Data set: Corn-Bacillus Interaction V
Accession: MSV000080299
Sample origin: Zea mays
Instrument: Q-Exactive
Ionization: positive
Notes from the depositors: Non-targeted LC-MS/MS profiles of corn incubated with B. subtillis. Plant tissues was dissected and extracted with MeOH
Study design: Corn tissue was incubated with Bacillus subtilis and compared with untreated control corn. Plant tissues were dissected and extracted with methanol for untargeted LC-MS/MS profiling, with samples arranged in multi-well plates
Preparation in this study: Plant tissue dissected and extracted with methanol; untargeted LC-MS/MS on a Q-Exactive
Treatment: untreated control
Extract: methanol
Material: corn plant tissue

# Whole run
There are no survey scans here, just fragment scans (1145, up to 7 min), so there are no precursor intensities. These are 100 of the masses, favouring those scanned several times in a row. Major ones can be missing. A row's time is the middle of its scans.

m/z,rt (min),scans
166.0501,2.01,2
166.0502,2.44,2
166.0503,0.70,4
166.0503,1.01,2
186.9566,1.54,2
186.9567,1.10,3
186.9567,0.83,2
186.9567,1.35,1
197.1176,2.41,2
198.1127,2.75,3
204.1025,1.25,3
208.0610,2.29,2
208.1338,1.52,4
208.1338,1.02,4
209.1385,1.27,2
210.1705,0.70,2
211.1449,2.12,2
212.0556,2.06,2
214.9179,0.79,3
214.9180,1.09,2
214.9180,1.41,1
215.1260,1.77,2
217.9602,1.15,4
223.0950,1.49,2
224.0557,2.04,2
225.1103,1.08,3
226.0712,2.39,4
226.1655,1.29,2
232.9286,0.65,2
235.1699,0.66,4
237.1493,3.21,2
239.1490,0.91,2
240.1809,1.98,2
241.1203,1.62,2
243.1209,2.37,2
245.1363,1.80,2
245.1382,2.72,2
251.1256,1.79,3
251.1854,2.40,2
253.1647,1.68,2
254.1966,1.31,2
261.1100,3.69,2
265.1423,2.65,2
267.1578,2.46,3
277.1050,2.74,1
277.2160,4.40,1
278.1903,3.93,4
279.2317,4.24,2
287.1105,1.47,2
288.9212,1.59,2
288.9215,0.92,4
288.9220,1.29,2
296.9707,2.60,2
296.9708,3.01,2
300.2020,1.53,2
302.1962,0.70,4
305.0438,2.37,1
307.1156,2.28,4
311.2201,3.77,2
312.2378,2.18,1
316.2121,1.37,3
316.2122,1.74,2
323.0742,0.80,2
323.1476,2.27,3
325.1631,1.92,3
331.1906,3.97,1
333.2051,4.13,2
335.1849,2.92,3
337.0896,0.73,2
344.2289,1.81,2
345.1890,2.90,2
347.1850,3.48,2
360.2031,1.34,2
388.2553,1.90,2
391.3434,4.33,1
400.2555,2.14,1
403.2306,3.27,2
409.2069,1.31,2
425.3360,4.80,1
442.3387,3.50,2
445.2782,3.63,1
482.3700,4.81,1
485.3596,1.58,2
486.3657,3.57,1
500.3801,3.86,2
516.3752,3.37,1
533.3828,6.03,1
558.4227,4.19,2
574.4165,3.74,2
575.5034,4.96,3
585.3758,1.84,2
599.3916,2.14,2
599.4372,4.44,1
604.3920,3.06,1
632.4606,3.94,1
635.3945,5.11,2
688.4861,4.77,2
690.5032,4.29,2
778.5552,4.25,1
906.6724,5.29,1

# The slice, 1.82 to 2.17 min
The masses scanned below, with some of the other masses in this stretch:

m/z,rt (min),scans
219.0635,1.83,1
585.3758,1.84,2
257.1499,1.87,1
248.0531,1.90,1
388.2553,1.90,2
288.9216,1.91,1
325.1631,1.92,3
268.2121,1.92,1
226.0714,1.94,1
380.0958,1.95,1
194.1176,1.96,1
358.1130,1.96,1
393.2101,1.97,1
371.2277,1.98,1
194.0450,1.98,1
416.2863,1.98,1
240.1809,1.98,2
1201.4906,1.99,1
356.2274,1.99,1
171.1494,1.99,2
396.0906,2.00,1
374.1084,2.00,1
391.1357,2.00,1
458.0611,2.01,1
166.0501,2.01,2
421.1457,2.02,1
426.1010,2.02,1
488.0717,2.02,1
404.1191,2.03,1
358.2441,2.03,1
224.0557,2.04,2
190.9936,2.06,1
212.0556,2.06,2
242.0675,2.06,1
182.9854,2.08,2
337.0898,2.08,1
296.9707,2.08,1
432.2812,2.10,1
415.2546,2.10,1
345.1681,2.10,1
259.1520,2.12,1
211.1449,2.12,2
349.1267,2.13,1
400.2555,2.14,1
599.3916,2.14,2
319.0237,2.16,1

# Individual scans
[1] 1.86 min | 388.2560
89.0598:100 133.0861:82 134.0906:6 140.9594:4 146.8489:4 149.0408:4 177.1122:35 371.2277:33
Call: Best structure, with high confidence: Octaethylene glycol, OCCOCCOCCOCCOCCOCCOCCOCCO (C16H34O9, [M+NH4]+). (p = 0.90). Likely class: Organooxygen compounds.
Peak assignments:
89.0598 C4H9O2+ from *CCOCCO
133.0861 C6H13O3+ from *CCOCCOCCO
177.1122 C8H17O4+ from *CCOCCOCCOCCO
371.2277 C16H35O9+
Candidates for C16H34O9 [M+NH4]+, with the chance of each:
Octaethylene glycol, OCCOCCOCCOCCOCCOCCOCCOCCO, p=0.90
other, p=0.10

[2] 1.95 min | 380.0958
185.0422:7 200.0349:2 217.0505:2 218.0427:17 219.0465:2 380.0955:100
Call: [M+Na]+ of C15H19NO9; probably HMBOA + O-Hex, COc1ccc2c(c1)OC(OC1OC(CO)C(O)C(O)C1O)C(=O)N2 or a near isomer. (p = 0.70).
Peak assignments:
185.0422 C6H10NaO5+
200.0349 C11H6NO3+
217.0505 C12H9O4+
218.0427 C9H9NNaO4+
380.0955 C15H19NNaO9+ (precursor)

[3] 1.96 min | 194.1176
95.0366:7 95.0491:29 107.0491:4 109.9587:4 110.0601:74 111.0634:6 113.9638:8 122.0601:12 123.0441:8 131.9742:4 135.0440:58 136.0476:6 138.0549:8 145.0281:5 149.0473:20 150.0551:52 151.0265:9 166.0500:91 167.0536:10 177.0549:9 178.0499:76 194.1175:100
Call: Best ion formula, uncertain: C11H16NO2+. (p = 0.79).
Peak assignments:
95.0491 C6H7O+
107.0491 C7H7O+
110.0601 C6H8NO+
122.0601 C7H8NO+
123.0441 C7H7O2+
135.0440 C8H7O2+
138.0549 C7H8NO2+
150.0551 C8H8NO2+
194.1175 C11H16NO2+ (precursor)

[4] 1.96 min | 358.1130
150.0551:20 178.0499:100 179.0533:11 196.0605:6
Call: Elutes with scan 2, and together they fit one molecule, C15H19NO9, as [M+Na]+ there and [M+H]+ here. [M+H]+ of C15H19NO9; probably HMBOA + O-Hex, COc1ccc2c(c1)OC(OC1OC(CO)C(O)C(O)C1O)C(=O)N2 or a near isomer. (p = 0.75).
Peak assignments:
150.0551 C8H8NO2+
178.0499 C9H8NO3+
196.0605 C9H10NO4+

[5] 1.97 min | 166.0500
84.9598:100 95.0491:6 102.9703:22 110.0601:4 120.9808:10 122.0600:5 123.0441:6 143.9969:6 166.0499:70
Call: Best ion formula, uncertain: C8H8NO3+. May be an in-source fragment. Much of the strong signal is not assigned to this ion.

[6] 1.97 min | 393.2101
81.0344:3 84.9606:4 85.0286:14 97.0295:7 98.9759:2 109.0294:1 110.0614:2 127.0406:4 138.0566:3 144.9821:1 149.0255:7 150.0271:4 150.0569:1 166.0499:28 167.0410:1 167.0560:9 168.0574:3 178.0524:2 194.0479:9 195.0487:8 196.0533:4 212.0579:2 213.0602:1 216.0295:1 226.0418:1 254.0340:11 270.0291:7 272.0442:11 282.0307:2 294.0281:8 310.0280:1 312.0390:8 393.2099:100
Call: Comes out with scan 1, and the two masses fit one molecule, C16H34O9, as [M+NH4]+ there and [M+Na]+ here. So this ion is probably C16H34NaO9+.

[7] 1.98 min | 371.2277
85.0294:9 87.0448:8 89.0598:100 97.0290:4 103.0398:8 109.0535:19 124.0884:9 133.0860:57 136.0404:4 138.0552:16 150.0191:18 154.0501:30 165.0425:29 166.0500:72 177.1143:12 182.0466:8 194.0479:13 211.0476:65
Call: Elutes with scan 1, and the two masses fit one molecule, C16H34O9, as [M+NH4]+ there and [M+H]+ here. The ion is then C16H35O9+.

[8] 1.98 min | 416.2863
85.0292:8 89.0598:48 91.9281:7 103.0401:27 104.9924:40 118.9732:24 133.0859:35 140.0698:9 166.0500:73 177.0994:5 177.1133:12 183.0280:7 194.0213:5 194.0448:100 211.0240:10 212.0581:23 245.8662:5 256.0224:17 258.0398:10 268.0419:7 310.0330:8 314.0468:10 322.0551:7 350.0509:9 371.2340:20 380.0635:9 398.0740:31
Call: Best ion formula, uncertain: C18H42NO9+. A better scan would help confirm this.

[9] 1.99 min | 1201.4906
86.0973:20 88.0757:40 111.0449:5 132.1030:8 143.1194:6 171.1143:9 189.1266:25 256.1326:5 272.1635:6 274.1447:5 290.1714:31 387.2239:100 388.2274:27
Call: Fragments with one fitting formula: 132.1030 C6H14NO2+, 88.0757 C4H10NO+, 86.0973 C5H12N+. Commonly read as 86.0973 (leucine or isoleucine immonium), though other structures fit.

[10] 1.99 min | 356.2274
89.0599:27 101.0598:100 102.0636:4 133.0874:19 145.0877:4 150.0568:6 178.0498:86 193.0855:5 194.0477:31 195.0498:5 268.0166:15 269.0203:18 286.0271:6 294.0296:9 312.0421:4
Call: Best ion formula, uncertain: C15H34NO8+. A better scan would help confirm this.

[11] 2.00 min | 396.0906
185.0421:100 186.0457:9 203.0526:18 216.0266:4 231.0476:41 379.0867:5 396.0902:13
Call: [M+Na]+ of C15H19NO10; probably DIMBOA + O-Hex, COc1ccc2c(c1)OC(OC1OC(CO)C(O)C(O)C1O)C(=O)N2O or a near isomer. (p = 0.85).
Peak assignments:
185.0421 C6H10NaO5+
203.0526 C6H12NaO6+
216.0266 C9H7NNaO4+
231.0476 C7H12NaO7+
396.0902 C15H19NNaO10+ (precursor)

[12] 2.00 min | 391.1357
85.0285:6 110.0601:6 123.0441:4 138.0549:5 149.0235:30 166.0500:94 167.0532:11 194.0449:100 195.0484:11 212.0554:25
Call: Comes out with scan 11, and the two masses fit one molecule, C15H19NO10, as [M+Na]+ there and [M+NH4]+ here. [M+NH4]+ of C15H19NO10: DIMBOA + O-Hex, COc1ccc2c(c1)OC(OC1OC(CO)C(O)C(O)C1O)C(=O)N2O, or an isomer much like it. (p = 0.90). Likely class: Organooxygen compounds.
Peak assignments:
85.0285 C4H5O2+
110.0601 C6H8NO+
123.0441 C7H7O2+
138.0549 C7H8NO2+
149.0235 C8H5O3+
166.0500 C8H8NO3+
194.0449 C9H8NO4+
212.0554 C9H10NO5+

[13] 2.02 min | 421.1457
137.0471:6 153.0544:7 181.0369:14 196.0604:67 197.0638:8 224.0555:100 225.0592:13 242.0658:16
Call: [M+NH4]+ of C16H21NO11; probably COc1ccc2c(c1OC)OC(OC1OC(CO)C(O)C(O)C1O)C(=O)N2O or a near isomer. (p = 0.72).
Peak assignments:
153.0544 C8H9O3+
181.0369 C8H7NO4+•
196.0604 C9H10NO4+
224.0555 C10H10NO5+
242.0658 C10H12NO6+

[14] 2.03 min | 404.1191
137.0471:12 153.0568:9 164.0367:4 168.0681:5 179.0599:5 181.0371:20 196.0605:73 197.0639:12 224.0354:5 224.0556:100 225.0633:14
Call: Comes out with scan 13, and the two masses fit one molecule, C16H21NO11, as [M+NH4]+ there and [M+H]+ here. [M+H]+ of C16H21NO11; a weak lead is COc1ccc2c(c1OC)OC(OC1OC(CO)C(O)C(O)C1O)C(=O)N2O or something close to it. (p = 0.58).
Peak assignments:
137.0471 C7H7NO2+•
181.0371 C8H7NO4+•
196.0605 C9H10NO4+
224.0556 C10H10NO5+
225.0633 C10H11NO5+•

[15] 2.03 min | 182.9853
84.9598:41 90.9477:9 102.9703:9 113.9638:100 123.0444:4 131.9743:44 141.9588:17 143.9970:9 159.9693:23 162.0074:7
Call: Reads as inorganic or metal-containing ion. (p = 0.80)

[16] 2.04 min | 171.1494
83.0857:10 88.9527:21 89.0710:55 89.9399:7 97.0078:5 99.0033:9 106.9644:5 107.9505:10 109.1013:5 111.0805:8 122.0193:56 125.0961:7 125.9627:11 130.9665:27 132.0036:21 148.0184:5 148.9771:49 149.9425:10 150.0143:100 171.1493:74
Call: Best ion formula, uncertain: C9H19N2O+. This spectrum alone may not be enough to confirm it. Much of the strong signal is not assigned to this ion.

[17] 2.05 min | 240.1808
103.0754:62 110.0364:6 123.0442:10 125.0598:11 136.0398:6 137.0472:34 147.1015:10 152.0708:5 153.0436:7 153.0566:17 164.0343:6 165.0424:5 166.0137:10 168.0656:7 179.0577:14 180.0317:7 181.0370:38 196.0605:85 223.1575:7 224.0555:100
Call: The ion is C10H26NO5+. Much of the strong signal is not assigned to this ion.

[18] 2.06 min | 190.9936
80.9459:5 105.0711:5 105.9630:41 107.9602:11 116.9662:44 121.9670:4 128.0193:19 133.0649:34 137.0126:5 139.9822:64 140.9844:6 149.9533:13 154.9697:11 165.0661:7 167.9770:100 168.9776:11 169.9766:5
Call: Reads as inorganic or metal-containing ion. (p = 0.80)

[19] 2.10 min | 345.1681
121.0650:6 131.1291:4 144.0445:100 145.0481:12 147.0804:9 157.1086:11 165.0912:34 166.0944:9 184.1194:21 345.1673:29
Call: C16H21N6O3+; most likely C16H20N6O3 as [M+H]+. No structure assigned. (p = 0.96).
Peak assignments:
121.0650 C8H9O+
131.1291 C5H15N4+
144.0445 C9H6NO+
147.0804 C10H11O+
157.1086 C6H13N4O+
165.0912 C10H13O2+
184.1194 C7H14N5O+
345.1673 C16H21N6O3+ (precursor)
Candidates for C16H20N6O3 [M+H]+, with the chance of each:
N=C(NO)C(=N)NCCCCNC(=O)C(=O)c1c[nH]c2ccccc12 (in silico), p=0.13
N=C(N)NCCCCNC(=O)C(=NO)C(=O)c1c[nH]c2ccccc12 (in silico), p=0.06
other, p=0.81

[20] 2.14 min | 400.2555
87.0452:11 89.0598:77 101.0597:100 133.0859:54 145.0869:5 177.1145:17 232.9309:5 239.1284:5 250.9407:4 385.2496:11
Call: C17H38NO9+; most likely C17H34O9 as [M+NH4]+. No structure assigned. (p = 0.96).
Peak assignments:
89.0598 C4H9O2+
101.0597 C5H9O2+
133.0859 C6H13O3+
145.0869 C7H13O3+
177.1145 C11H15NO+•
Candidates for C17H34O9 [M+NH4]+, with the chance of each:
OCCOCCOCCOCCOCCOCCOCCOCC1CO1, p=0.08
CCC(=O)OCCOCCOCCOCCOCCOCCOCCO (in silico), p=0.06
CCOC(=O)CCOCCOCCOCCOCCOCCOCCO, p=0.04
O=CCCOCCOCCOCCOCCOCCOCCOCCO (in silico), p=0.04
CC(=O)COCCOCCOCCOCCOCCOCCOCCO (in silico), p=0.03
other, p=0.75

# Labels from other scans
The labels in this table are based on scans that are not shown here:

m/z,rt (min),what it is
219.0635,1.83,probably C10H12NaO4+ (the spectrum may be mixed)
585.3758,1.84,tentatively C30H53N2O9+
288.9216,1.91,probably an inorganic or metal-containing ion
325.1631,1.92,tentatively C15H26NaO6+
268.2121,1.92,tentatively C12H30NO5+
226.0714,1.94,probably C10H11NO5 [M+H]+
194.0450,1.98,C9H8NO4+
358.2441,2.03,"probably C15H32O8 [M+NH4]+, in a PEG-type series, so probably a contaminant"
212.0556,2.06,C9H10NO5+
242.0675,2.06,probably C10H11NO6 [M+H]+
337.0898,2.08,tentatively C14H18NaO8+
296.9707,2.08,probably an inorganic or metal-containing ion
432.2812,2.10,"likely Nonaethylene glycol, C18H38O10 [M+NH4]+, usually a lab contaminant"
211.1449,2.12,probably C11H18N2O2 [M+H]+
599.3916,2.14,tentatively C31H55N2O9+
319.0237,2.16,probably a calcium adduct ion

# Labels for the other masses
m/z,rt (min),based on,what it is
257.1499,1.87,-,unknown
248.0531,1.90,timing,probably [M+Na]+ of the molecule that gives 226.0714 (C10H11NO5)
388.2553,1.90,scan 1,"Octaethylene glycol, C16H34O9 [M+NH4]+, usually a lab contaminant"
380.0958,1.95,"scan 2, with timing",probably [M+Na]+ of the molecule that gives 358.1130 (likely HMBOA + O-Hex or an isomer)
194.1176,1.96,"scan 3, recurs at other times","tentatively C11H16NO2+ (perhaps background, or a peak's tail)"
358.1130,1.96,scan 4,"likely HMBOA + O-Hex or an isomer, C15H19NO9 [M+H]+"
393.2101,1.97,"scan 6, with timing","probably [M+Na]+ of the molecule that gives 388.2553 (Octaethylene glycol), usually a lab contaminant"
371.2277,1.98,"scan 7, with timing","probably [M+H]+ of the molecule that gives 388.2553 (Octaethylene glycol), usually a lab contaminant"
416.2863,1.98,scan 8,tentatively C18H42NO9+
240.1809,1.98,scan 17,probably C10H26NO5+ (the spectrum may be mixed)
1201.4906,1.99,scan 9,unknown
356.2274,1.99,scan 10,tentatively C15H34NO8+
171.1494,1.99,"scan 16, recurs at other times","tentatively C9H19N2O+ (the spectrum may be mixed) (perhaps background, or a peak's tail)"
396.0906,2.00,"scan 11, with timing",probably [M+Na]+ of the molecule that gives 391.1357 (DIMBOA + O-Hex or an isomer)
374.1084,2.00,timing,probably [M+H]+ of the molecule that gives 391.1357 (DIMBOA + O-Hex or an isomer)
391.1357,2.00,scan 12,"DIMBOA + O-Hex or an isomer, C15H19NO10 [M+NH4]+"
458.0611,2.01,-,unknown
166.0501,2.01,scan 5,tentatively C8H8NO3+ (the spectrum may be mixed)
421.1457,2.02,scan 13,"likely COc1ccc2c(c1OC)OC(OC1OC(CO)C(O)C(O)C1O)C(=O)N2O or an isomer, C16H21NO11 [M+NH4]+"
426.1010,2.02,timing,probably [M+Na]+ of the molecule that gives 421.1457 (C16H21NO11)
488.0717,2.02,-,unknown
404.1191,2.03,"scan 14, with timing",probably [M+H]+ of the molecule that gives 421.1457 (C16H21NO11)
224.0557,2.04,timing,probably [M+H-H2O]+ of the molecule that gives 242.0675 (C10H11NO6)
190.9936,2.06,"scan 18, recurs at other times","probably an inorganic or metal-containing ion (perhaps background, or a peak's tail)"
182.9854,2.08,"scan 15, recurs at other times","probably an inorganic or metal-containing ion (perhaps background, or a peak's tail)"
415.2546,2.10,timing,"probably [M+H]+ of the molecule that gives 432.2812 (likely Nonaethylene glycol), usually a lab contaminant"
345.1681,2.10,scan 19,probably C16H20N6O3 [M+H]+
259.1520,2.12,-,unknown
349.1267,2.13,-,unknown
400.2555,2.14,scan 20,probably C17H34O9 [M+NH4]+

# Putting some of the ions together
- At 1.90 min, 3 masses probably come from one molecule, Octaethylene glycol (C16H34O9), usually a lab contaminant: 388.2553 [M+NH4]+, 371.2277 [M+H]+ and 393.2101 [M+Na]+.
- At 1.94 min, 2 masses probably come from one molecule, C10H11NO5: 226.0714 [M+H]+ and 248.0531 [M+Na]+.
- At 1.96 min, 2 masses probably come from one molecule, likely HMBOA + O-Hex or an isomer (C15H19NO9): 358.1130 [M+H]+ and 380.0958 [M+Na]+.
- At 2.00 min, 3 masses probably come from one molecule, DIMBOA + O-Hex or an isomer (C15H19NO10): 391.1357 [M+NH4]+, 374.1084 [M+H]+ and 396.0906 [M+Na]+.
- At 2.02 min, 3 masses probably come from one molecule, likely COc1ccc2c(c1OC)OC(OC1OC(CO)C(O)C(O)C1O)C(=O)N2O or an isomer (C16H21NO11): 421.1457 [M+NH4]+, 404.1191 [M+H]+ and 426.1010 [M+Na]+.
- At 2.06 min, 2 masses probably come from one molecule, C10H11NO6: 242.0675 [M+H]+ and 224.0557 [M+H-H2O]+.
- At 2.10 min, 2 masses probably come from one molecule, likely Nonaethylene glycol (C18H38O10), usually a lab contaminant: 432.2812 [M+NH4]+ and 415.2546 [M+H]+.